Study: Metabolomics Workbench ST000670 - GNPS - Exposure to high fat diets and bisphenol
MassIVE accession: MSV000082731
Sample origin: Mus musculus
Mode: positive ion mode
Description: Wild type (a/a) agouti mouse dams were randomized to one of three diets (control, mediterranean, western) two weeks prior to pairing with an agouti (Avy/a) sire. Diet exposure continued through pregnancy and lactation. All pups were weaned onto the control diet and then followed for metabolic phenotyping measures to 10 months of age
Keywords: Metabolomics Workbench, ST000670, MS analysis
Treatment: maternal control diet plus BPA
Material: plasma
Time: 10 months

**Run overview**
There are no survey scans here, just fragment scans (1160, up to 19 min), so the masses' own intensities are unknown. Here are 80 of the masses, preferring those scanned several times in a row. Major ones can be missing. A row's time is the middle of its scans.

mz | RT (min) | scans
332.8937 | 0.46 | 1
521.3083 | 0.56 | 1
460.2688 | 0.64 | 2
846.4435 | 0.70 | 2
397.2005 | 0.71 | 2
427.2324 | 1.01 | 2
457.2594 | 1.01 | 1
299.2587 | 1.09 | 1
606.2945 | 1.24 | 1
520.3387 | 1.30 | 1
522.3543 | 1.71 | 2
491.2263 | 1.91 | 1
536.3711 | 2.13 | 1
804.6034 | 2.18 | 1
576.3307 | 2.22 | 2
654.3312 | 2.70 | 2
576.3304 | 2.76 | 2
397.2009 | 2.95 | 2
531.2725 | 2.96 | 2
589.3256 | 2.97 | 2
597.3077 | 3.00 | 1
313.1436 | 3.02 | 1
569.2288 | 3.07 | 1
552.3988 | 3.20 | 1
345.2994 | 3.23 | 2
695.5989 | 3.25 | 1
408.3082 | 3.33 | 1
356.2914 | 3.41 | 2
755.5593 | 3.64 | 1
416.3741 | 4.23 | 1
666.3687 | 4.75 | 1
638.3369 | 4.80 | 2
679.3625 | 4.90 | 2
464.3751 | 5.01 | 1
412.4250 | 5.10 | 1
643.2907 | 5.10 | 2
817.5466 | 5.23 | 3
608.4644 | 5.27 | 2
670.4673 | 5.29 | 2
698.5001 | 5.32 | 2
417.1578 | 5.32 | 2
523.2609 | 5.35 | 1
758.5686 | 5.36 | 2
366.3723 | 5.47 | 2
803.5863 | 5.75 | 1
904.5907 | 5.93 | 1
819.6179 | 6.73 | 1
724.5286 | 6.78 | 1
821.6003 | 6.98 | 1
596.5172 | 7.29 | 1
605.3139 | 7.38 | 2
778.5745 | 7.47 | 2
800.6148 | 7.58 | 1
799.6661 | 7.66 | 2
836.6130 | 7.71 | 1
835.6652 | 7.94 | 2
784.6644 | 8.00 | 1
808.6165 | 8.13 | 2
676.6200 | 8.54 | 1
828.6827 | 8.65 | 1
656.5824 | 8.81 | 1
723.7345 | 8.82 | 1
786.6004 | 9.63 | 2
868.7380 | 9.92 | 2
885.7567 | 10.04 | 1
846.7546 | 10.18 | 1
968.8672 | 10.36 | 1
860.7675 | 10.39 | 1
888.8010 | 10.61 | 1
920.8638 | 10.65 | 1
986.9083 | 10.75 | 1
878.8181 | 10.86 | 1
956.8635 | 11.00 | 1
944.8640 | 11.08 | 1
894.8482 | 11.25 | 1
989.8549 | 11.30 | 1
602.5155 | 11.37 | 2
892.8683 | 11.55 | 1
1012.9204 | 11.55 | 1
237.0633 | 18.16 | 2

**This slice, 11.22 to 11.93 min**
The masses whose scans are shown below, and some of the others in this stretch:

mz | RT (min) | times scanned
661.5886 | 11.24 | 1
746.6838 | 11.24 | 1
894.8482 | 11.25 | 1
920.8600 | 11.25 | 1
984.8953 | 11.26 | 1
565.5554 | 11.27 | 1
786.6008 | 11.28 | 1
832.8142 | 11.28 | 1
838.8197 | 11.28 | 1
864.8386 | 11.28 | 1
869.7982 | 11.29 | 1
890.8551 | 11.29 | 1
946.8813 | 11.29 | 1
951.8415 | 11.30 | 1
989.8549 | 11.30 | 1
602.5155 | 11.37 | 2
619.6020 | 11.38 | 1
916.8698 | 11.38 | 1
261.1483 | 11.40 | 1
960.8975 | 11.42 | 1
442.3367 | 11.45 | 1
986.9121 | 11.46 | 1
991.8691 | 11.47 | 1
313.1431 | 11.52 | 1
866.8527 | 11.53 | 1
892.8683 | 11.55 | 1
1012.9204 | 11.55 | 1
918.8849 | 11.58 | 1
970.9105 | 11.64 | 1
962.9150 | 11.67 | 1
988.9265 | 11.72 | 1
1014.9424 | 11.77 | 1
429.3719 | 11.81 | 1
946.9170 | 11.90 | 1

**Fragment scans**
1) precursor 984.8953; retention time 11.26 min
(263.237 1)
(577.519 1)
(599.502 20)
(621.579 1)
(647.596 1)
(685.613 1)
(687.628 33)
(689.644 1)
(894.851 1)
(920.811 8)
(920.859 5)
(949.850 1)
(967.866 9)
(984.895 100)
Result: Lipid: TG 60:4 (C63H114O6, [M+NH4]+). Sum composition; the individual chains are not resolved.
Fragment ions:
- 599.502 C39H67O4+
- 685.613 C45H81O4+
- 687.628 C45H83O4+
- 689.644 C45H85O4+
- 920.859 C58H114NO6+ loss of C5H4
- 967.866 C63H115O6+ loss of NH3
- 984.895 C63H118NO6+ precursor

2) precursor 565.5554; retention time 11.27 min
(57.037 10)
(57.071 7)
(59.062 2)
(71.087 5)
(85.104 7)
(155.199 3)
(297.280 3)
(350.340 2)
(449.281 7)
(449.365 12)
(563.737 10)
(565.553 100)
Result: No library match. No confident formula. By mass alone: 71.087 C5H11+, 57.071 C4H9+.

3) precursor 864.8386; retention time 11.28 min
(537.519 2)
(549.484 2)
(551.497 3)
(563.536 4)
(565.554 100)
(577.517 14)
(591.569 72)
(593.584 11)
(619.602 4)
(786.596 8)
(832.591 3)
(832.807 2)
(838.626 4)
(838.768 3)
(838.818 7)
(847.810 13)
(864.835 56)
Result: Ion formula probably C55H110NO5+.
Fragment ions:
- 565.554 C37H73O3+
- 591.569 C39H75O3+
- 593.584 C39H77O3+
- 619.602 C41H79O3+
- 838.818 C53H108NO5+ loss of C2H2
- 847.810 C55H107O5+ loss of NH3
- 864.835 C55H110NO5+ precursor

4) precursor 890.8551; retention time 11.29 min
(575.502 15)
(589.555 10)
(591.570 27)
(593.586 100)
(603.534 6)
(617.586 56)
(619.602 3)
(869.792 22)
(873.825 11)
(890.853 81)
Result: Ion formula probably C57H112NO5+.
Fragment ions:
- 589.555 C39H73O3+
- 591.570 C39H75O3+
- 593.586 C39H77O3+
- 617.586 C41H77O3+
- 873.825 C57H109O5+ loss of NH3
- 890.853 C57H112NO5+ precursor

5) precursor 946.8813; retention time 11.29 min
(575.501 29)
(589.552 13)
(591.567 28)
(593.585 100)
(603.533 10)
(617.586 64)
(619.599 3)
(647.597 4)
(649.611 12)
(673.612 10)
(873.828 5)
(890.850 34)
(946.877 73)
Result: The ion is C60H116NO6+.
Fragment ions:
- 575.501 C37H67O4+
- 589.552 C39H73O3+
- 591.567 C39H75O3+
- 593.585 C39H77O3+
- 603.533 C39H71O4+
- 617.586 C41H77O3+
- 649.611 C42H81O4+
- 673.612 C44H81O4+
- 873.828 C57H109O5+ loss of C3H7NO
- 890.850 C57H112NO5+ loss of C3H4O
- 946.877 C60H116NO6+ precursor

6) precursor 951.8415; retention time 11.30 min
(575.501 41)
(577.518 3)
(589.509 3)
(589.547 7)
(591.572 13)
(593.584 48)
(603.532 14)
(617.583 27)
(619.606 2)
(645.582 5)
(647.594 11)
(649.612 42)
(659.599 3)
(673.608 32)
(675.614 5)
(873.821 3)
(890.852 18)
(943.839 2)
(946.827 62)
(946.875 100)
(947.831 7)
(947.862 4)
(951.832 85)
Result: The ion is C60H112NaO6+. Another ion of the same compound would help confirm this.
Fragment ions:
- 593.584 C39H77O3+
- 951.832 C60H112NaO6+ precursor

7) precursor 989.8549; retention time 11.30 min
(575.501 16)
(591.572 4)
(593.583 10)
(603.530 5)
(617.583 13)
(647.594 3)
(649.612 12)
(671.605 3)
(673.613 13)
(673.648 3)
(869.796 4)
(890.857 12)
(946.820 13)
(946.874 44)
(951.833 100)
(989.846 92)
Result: Comes out with scan 1, and together they fit one molecule, C63H114O6, as [M+NH4]+ there and [M+Na]+ here. So this ion is probably C63H114NaO6+.
Fragment ions:
- 593.583 C39H77O3+
- 989.846 C63H114NaO6+ precursor

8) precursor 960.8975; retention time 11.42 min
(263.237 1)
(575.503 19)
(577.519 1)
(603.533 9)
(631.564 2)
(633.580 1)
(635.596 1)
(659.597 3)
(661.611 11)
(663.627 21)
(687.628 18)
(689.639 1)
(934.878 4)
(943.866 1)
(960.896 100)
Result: The ion is C61H118NO6+. Likely class: Glycerolipids.
Fragment ions:
- 575.503 C37H67O4+
- 577.519 C37H69O4+
- 603.533 C39H71O4+
- 631.564 C41H75O4+
- 635.596 C41H79O4+
- 659.597 C43H79O4+
- 661.611 C43H81O4+
- 663.627 C43H83O4+
- 687.628 C45H83O4+
- 934.878 C59H116NO6+ loss of C2H2
- 960.896 C61H118NO6+ precursor

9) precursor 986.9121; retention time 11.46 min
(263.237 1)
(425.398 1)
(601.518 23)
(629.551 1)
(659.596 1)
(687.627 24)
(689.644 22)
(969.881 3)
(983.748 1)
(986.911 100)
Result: [M+NH4]+ of TG 60:3, C63H116O6 (rule-based lipid annotation). Sum composition; the individual chains are not resolved.
Fragment ions:
- 601.518 C39H69O4+
- 687.627 C45H83O4+
- 689.644 C45H85O4+
- 969.881 C63H117O6+ loss of NH3
- 986.911 C63H120NO6+ precursor

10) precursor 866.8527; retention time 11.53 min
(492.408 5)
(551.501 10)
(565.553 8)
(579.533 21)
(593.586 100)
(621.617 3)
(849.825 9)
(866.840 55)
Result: Ion formula probably C55H112NO5+.
Fragment ions:
- 565.553 C37H73O3+
- 593.586 C39H77O3+
- 849.825 C55H109O5+ loss of NH3

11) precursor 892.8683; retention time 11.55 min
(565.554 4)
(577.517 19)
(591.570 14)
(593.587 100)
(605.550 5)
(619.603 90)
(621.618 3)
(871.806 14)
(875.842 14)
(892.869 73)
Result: The ion is C57H114NO5+. Likely class: Glycerolipids.
Fragment ions:
- 591.570 C39H75O3+
- 593.587 C39H77O3+
- 619.603 C41H79O3+
- 875.842 C57H111O5+ loss of NH3
- 892.869 C57H114NO5+ precursor

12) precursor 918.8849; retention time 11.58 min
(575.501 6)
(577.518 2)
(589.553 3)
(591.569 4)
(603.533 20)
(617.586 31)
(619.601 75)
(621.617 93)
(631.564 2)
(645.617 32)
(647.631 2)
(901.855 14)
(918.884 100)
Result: Ion formula probably C59H116NO5+.
Fragment ions:
- 591.569 C39H75O3+
- 617.586 C41H77O3+
- 619.601 C41H79O3+
- 621.617 C41H81O3+
- 645.617 C43H81O3+
- 901.855 C59H113O5+ loss of NH3
- 918.884 C59H116NO5+ precursor

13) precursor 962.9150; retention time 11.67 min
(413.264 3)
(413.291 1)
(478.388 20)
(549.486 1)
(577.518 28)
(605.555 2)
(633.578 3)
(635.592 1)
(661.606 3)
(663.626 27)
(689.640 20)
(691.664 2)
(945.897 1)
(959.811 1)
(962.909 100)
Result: The ion is C61H120NO6+.
Fragment ions:
- 478.388 C29H52NO4+
- 577.518 C37H69O4+
- 605.555 C39H73O4+
- 633.578 C41H77O4+
- 663.626 C43H83O4+
- 689.640 C45H85O4+
- 691.664 C45H87O4+
- 962.909 C61H120NO6+ precursor

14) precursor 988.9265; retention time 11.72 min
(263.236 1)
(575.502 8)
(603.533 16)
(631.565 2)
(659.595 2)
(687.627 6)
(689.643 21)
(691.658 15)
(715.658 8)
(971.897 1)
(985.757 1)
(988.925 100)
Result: [M+NH4]+ of TG 60:2, C63H118O6 (rule-based lipid annotation).
Fragment ions:
- 575.502 C37H67O4+
- 603.533 C39H71O4+
- 631.565 C41H75O4+
- 659.595 C43H79O4+
- 687.627 C45H83O4+
- 689.643 C45H85O4+
- 691.658 C45H87O4+
- 715.658 C47H87O4+
- 971.897 C63H119O6+ loss of NH3
- 988.925 C63H122NO6+ precursor

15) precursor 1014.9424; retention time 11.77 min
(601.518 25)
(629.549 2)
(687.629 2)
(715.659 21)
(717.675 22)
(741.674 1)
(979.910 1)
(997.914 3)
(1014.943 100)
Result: triacylglycerol; TG 62:3; C65H120O6; [M+NH4]+.
Fragment ions:
- 601.518 C39H69O4+
- 629.549 C41H73O4+
- 687.629 C45H83O4+
- 715.659 C47H87O4+
- 717.675 C47H89O4+
- 997.914 C65H121O6+ loss of NH3
- 1014.943 C65H124NO6+ precursor

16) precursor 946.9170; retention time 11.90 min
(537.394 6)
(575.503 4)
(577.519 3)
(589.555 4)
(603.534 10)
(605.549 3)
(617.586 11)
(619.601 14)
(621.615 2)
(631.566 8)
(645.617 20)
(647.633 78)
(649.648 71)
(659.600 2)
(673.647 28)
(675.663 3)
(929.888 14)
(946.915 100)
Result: Ion formula probably C61H120NO5+.
Fragment ions:
- 589.555 C39H73O3+
- 617.586 C41H77O3+
- 619.601 C41H79O3+
- 645.617 C43H81O3+
- 647.633 C43H83O3+
- 649.648 C43H85O3+
- 673.647 C45H85O3+
- 929.888 C61H117O5+ loss of NH3
- 946.915 C61H120NO5+ precursor

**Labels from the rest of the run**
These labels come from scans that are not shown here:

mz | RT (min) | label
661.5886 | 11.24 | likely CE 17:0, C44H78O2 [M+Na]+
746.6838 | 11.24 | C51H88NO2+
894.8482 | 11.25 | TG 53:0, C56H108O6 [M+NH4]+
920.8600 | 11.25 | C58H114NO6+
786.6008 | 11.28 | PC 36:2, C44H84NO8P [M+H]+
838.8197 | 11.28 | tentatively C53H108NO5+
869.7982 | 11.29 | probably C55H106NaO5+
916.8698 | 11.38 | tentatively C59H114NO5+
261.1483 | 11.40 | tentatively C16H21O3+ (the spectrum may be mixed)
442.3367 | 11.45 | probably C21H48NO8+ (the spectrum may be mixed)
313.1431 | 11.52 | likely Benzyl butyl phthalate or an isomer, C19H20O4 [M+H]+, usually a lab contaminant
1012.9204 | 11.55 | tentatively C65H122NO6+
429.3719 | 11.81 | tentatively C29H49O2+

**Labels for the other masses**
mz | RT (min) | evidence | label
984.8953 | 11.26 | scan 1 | TG 60:4, C63H114O6 [M+NH4]+
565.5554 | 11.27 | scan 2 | unknown
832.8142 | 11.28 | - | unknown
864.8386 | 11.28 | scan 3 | tentatively C55H110NO5+
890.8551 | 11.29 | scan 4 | tentatively C57H112NO5+
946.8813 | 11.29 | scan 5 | C60H116NO6+
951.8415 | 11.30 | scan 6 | probably C60H112NaO6+
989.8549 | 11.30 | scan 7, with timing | probably [M+Na]+ of the molecule that gives 984.8953 (TG 60:4)
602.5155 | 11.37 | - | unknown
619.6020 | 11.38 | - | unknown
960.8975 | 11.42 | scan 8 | C61H118NO6+
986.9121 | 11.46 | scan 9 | TG 60:3, C63H116O6 [M+NH4]+
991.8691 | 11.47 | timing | probably [M+Na]+ of the molecule that gives 986.9121 (TG 60:3)
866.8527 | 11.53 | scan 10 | tentatively C55H112NO5+
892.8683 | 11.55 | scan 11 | C57H114NO5+
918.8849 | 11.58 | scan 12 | tentatively C59H116NO5+
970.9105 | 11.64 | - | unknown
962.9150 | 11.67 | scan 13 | C61H120NO6+
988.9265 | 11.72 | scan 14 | TG 60:2, C63H118O6 [M+NH4]+
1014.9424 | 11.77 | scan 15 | TG 62:3, C65H120O6 [M+NH4]+
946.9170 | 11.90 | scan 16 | tentatively C61H120NO5+

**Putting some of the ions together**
- At 11.26 min, 2 masses probably come from one molecule, TG 60:4 (C63H114O6): 984.8953 [M+NH4]+ and 989.8549 [M+Na]+.
- At 11.46 min, 2 masses probably come from one molecule, TG 60:3 (C63H116O6): 986.9121 [M+NH4]+ and 991.8691 [M+Na]+.